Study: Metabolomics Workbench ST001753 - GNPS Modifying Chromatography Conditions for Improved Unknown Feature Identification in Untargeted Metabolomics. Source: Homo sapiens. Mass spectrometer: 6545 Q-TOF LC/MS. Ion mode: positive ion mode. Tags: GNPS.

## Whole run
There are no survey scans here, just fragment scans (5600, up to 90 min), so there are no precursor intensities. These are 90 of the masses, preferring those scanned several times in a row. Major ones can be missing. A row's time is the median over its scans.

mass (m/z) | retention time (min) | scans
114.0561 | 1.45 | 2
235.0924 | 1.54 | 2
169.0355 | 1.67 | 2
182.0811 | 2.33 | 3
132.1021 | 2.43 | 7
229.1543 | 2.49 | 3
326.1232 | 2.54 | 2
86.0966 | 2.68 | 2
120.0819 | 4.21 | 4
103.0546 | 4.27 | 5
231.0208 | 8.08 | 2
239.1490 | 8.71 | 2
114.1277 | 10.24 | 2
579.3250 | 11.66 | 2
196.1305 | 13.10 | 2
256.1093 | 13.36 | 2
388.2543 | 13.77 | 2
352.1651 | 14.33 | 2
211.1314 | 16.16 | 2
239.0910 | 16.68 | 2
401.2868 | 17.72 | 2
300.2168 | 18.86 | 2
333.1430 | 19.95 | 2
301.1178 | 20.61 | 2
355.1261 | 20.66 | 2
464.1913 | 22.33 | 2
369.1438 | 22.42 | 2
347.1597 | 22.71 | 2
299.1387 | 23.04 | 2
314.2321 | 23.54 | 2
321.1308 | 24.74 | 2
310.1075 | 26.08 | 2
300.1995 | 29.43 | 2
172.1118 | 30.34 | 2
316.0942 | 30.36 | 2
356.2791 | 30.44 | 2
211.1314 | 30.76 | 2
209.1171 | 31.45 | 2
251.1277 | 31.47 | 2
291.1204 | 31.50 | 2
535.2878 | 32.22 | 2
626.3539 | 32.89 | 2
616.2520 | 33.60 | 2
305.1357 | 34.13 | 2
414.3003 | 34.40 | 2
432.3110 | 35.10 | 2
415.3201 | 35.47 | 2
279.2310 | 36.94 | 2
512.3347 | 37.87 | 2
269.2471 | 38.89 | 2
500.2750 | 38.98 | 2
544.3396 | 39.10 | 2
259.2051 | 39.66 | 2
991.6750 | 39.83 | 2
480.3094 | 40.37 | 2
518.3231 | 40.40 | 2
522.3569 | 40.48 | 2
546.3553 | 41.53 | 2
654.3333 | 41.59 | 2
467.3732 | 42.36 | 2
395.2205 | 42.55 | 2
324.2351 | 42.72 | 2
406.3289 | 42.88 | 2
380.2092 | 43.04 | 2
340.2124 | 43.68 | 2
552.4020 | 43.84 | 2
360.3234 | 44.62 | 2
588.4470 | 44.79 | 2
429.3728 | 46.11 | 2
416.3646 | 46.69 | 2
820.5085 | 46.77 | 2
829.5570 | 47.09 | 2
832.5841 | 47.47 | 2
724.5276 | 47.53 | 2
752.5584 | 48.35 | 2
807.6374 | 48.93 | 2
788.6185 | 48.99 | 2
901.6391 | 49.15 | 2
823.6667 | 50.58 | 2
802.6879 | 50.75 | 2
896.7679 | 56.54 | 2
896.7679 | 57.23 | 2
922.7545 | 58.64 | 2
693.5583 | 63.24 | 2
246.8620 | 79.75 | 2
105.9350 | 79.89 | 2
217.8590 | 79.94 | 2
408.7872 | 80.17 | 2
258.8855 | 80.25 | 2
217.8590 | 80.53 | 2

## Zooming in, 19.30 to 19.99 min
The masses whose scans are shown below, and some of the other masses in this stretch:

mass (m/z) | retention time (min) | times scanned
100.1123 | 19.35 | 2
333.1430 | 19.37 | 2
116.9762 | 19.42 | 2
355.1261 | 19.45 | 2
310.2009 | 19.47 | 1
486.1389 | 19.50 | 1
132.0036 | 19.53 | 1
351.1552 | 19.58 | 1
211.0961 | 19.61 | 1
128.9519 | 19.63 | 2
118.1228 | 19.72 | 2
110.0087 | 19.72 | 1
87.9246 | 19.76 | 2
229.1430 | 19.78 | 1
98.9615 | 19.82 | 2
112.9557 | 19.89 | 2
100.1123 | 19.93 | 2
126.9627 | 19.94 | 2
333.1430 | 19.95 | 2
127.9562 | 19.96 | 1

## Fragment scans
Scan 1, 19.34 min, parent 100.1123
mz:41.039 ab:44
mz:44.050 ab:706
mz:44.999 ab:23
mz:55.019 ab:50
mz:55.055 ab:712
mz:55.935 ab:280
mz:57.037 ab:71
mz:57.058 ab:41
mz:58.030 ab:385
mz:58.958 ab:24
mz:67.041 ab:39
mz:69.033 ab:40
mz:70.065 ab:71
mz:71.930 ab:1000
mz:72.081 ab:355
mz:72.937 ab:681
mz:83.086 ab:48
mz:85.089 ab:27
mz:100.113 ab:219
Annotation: C6H14N+; most likely C6H13N as [M+H]+. No structure assigned.

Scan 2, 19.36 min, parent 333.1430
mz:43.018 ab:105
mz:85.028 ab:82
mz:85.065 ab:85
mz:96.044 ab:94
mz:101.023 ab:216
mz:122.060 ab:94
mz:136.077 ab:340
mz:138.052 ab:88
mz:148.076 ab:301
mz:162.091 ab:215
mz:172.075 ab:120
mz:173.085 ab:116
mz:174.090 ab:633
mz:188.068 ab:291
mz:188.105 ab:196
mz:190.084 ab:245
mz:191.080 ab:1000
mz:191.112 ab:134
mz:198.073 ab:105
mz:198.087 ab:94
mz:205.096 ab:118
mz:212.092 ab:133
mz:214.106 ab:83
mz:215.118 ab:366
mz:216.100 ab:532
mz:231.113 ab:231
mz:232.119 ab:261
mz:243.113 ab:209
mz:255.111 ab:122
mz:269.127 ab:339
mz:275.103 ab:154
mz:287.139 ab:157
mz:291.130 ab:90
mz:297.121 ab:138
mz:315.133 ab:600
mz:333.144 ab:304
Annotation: C17H21N2O5+; most likely C17H20N2O5 as [M+H]+. No structure assigned. (p = 0.86).
Peaks:
  43.018: C2H3O+
  85.028: C4H5O2+
  85.065: C5H9O+
  96.044: C5H6NO+
  101.023: C4H5O3+
  122.060: C7H8NO+
  136.077: C8H10NO+
  148.076: C9H10NO+
  162.091: C10H12NO+
  172.075: C11H10NO+
  174.090: C11H12NO+
  188.105: C12H14NO+
  191.080: C10H11N2O2+
  205.096: C11H13N2O2+
  212.092: C10H14NO4+
  214.106: C10H16NO4+
  215.118: C13H15N2O+
  216.100: C13H14NO2+
  231.113: C13H15N2O2+
  243.113: C14H15N2O2+
  255.111: C15H15N2O2+
  269.127: C16H17N2O2+
  275.103: C14H15N2O4+
  287.139: C16H19N2O3+
  297.121: C17H17N2O3+
  315.133: C17H19N2O4+
  333.144: C17H21N2O5+ precursor

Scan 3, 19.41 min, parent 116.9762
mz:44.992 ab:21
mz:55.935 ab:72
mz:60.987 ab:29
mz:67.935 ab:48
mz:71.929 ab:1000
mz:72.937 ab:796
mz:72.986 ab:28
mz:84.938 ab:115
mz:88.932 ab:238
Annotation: Reads as inorganic or metal-containing ion. (p = 0.80)

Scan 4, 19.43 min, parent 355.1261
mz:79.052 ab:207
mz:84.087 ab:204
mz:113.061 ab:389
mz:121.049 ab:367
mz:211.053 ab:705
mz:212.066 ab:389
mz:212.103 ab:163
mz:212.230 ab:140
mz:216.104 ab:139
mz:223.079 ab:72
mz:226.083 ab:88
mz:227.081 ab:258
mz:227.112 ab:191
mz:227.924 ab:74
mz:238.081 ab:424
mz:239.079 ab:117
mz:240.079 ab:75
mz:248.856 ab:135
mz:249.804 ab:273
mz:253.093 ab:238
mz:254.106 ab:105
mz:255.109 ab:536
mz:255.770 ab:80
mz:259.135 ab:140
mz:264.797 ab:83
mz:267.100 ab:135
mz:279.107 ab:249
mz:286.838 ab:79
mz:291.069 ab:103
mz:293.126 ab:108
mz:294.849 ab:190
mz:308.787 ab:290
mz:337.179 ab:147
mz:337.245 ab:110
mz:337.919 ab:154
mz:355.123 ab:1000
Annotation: Elutes with scan 2, and together they fit one molecule, C17H20N2O5, as [M+H]+ there and [M+Na]+ here. The ion is then C17H20N2NaO5+.
Peaks:
  113.061: C6H9O2+
  121.049: C4H9O4+
  212.066: C11H11NNaO2+
  212.103: C12H15NNaO+
  226.083: C12H13NNaO2+
  253.093: C13H14N2NaO2+
  255.109: C13H16N2NaO2+
  293.126: C16H18N2NaO2+
  355.123: C17H20N2NaO5+ precursor

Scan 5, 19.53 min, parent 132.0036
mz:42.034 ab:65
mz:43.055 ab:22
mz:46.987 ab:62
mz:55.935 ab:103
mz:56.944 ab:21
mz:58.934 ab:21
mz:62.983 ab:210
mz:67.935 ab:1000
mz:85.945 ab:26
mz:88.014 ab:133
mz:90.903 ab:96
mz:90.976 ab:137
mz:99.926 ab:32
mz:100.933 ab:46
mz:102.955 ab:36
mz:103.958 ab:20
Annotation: Reads as inorganic or metal-containing ion. (p = 0.80)

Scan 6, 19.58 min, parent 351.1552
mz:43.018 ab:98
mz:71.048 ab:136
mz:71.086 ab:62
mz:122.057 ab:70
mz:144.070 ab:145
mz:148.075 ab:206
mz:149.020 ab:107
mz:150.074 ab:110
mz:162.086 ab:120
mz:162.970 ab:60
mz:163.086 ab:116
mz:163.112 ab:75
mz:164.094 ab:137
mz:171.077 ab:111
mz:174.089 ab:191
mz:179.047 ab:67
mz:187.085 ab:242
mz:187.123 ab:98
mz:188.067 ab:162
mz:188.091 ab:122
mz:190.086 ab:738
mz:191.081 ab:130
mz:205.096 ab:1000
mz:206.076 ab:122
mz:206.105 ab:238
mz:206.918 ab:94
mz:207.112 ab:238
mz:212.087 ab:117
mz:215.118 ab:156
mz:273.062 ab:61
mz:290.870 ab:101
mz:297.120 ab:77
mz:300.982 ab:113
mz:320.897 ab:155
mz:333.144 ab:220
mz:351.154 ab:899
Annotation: Neutral losses: H2O to 333.144, C6H10O4 to 205.096, C8H13NO5 to 148.075. By mass alone: 71.086 C5H11+, 43.018 C2H3O+. No confident formula. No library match.

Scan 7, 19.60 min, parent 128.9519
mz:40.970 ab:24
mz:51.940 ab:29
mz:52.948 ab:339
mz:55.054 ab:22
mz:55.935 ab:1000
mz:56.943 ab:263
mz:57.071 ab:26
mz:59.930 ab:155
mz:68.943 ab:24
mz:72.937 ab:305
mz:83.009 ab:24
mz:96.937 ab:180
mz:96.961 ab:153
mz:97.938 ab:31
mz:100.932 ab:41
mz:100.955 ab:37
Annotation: Reads as inorganic or metal-containing ion. (p = 0.80)

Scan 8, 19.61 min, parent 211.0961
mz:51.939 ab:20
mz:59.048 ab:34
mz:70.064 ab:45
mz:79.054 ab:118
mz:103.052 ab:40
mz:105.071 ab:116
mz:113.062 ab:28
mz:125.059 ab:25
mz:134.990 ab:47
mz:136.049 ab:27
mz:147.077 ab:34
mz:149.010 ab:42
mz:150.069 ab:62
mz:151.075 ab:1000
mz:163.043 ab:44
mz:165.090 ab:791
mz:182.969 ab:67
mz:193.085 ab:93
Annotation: C11H15O4+; most likely C11H14O4 as [M+H]+. No structure assigned. This scan alone may not settle the call. (p = 0.85).
Possible structures for C11H14O4 [M+H]+ (probability):
  0.31 3-(3,5-dimethoxyphenyl)propanoic acid, COc1cc(CCC(=O)O)cc(OC)c1
  0.69 none of these
Peaks:
  79.054: C6H7+
  151.075: C9H11O2+
  165.090: C10H13O2+
  193.085: C11H13O3+

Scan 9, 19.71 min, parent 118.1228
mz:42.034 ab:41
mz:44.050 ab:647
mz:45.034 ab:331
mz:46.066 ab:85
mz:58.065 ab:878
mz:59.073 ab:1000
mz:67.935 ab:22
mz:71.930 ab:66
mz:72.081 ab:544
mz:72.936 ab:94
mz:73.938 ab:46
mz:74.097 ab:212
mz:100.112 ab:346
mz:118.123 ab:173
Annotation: [M+H]+ of C6H15NO, probably N,N-Diethylethanolamine, CCN(CC)CCO. (p = 0.80).
Possible structures for C6H15NO [M+H]+ (probability):
  0.80 N,N-Diethylethanolamine, CCN(CC)CCO
  0.20 none of these
Peaks:
  42.034: C2H4N+
  44.050: C2H6N+
  45.034: C2H5O+
  46.066: C2H8N+
  58.065: C3H8N+
  72.081: C4H10N+
  74.097: C4H12N+
  100.112: C6H14N+
  118.123: C6H16NO+ precursor

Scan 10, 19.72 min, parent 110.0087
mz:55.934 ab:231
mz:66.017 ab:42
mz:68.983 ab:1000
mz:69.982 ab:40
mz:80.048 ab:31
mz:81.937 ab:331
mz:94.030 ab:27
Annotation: Reads as inorganic or metal-containing ion. (p = 0.80)

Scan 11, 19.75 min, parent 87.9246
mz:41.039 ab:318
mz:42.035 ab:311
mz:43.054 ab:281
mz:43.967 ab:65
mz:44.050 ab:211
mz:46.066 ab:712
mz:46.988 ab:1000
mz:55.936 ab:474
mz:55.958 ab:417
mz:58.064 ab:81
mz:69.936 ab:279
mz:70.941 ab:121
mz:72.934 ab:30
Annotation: Reads as inorganic or metal-containing ion. This scan alone may not settle the call. (p = 0.78)

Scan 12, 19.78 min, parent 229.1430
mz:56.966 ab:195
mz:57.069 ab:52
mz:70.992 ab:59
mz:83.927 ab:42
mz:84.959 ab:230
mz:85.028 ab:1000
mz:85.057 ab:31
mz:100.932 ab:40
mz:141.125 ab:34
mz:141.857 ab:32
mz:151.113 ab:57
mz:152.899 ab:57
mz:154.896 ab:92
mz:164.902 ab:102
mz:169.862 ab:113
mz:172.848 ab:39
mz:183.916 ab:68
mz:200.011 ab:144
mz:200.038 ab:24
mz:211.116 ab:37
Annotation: Ion formula probably C12H21O4+. (p = 0.56).
Peaks:
  57.069: C4H9+
  85.028: C4H5O2+
  151.113: C10H15O+

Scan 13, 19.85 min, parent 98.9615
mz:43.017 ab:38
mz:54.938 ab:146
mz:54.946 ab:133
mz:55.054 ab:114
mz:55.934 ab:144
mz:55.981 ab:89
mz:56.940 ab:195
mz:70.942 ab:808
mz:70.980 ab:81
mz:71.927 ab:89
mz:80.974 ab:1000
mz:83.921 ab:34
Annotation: Reads as inorganic or metal-containing ion. (p = 0.80)

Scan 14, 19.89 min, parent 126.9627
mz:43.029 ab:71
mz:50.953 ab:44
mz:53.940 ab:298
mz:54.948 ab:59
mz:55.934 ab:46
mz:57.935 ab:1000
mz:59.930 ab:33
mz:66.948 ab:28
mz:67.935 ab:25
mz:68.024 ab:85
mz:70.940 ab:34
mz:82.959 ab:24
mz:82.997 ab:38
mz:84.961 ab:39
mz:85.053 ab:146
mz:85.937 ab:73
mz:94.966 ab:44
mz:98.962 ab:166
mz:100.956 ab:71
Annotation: Reads as inorganic or metal-containing ion. (p = 0.80)

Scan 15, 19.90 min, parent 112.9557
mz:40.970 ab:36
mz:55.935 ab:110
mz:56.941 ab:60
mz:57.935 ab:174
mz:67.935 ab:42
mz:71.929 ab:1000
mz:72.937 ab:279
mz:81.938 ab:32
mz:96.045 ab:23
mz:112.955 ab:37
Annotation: Reads as inorganic or metal-containing ion. (p = 0.80)

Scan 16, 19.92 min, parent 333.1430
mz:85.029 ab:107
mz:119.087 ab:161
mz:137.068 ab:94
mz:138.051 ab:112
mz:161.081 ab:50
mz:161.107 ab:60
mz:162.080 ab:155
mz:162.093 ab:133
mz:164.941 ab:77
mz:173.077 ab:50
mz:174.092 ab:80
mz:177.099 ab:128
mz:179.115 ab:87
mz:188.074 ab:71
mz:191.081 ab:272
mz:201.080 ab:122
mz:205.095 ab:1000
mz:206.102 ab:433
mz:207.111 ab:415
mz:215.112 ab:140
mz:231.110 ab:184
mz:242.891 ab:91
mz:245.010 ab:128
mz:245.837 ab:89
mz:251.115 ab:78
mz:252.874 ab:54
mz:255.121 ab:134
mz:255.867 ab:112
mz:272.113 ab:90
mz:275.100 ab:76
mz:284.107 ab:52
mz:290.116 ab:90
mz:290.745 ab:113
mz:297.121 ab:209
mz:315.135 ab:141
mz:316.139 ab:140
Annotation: Neutral losses: 2 H2O to 297.121. By mass alone: 161.107 C10H13N2+, 119.087 C9H11+, 85.029 C4H5O2+. Formula candidates: C17H21N2O5+ 0.34. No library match.

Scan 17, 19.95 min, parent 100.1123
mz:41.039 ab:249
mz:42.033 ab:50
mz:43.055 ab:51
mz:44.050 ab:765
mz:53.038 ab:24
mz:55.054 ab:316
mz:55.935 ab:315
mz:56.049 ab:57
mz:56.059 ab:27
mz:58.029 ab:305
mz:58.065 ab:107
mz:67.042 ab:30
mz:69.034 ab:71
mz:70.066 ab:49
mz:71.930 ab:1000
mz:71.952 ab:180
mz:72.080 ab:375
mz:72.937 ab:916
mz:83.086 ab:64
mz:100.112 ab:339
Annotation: C6H14N+; most likely C6H13N as [M+H]+. No structure assigned.

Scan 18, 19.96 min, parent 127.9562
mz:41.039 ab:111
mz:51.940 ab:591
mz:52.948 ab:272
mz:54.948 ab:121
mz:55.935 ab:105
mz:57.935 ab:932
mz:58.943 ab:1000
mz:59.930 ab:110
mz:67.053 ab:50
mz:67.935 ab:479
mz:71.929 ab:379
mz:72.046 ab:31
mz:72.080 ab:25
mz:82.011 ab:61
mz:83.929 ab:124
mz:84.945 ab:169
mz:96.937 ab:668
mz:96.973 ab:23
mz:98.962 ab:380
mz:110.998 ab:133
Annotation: Reads as inorganic or metal-containing ion. (p = 0.80)

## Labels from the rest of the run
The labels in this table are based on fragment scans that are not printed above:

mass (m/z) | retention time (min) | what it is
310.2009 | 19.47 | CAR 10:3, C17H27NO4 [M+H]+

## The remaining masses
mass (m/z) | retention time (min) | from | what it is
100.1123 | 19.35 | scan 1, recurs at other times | probably C6H13N [M+H]+ (perhaps background, or a peak's tail)
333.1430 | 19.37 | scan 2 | probably C17H20N2O5 [M+H]+
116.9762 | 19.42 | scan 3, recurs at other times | probably an inorganic or metal-containing ion (perhaps background, or a peak's tail)
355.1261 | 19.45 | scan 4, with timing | probably [M+Na]+ of the molecule that gives 333.1430 (C17H20N2O5)
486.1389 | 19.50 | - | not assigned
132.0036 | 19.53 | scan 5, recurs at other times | probably an inorganic or metal-containing ion (perhaps background, or a peak's tail)
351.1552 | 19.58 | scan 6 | not assigned
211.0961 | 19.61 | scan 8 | probably C11H14O4 [M+H]+
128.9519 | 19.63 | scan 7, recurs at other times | probably an inorganic or metal-containing ion (perhaps background, or a peak's tail)
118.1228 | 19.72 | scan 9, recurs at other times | likely N,N-Diethylethanolamine, C6H15NO [M+H]+, usually a lab contaminant (perhaps background, or a peak's tail)
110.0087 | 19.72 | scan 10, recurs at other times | probably an inorganic or metal-containing ion (perhaps background, or a peak's tail)
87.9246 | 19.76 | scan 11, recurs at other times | probably an inorganic or metal-containing ion (perhaps background, or a peak's tail)
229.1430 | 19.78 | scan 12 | tentatively C12H21O4+
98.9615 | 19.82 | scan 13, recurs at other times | probably an inorganic or metal-containing ion (perhaps background, or a peak's tail)
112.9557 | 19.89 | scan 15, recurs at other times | probably an inorganic or metal-containing ion (perhaps background, or a peak's tail)
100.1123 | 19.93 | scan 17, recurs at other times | probably C6H13N [M+H]+ (perhaps background, or a peak's tail)
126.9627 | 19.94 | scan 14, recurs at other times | probably an inorganic or metal-containing ion (perhaps background, or a peak's tail)
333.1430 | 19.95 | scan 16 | not assigned
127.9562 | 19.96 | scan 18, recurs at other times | probably an inorganic or metal-containing ion (perhaps background, or a peak's tail)

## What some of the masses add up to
- At 19.37 min, 2 masses probably come from one molecule, C17H20N2O5: 333.1430 [M+H]+ and 355.1261 [M+Na]+.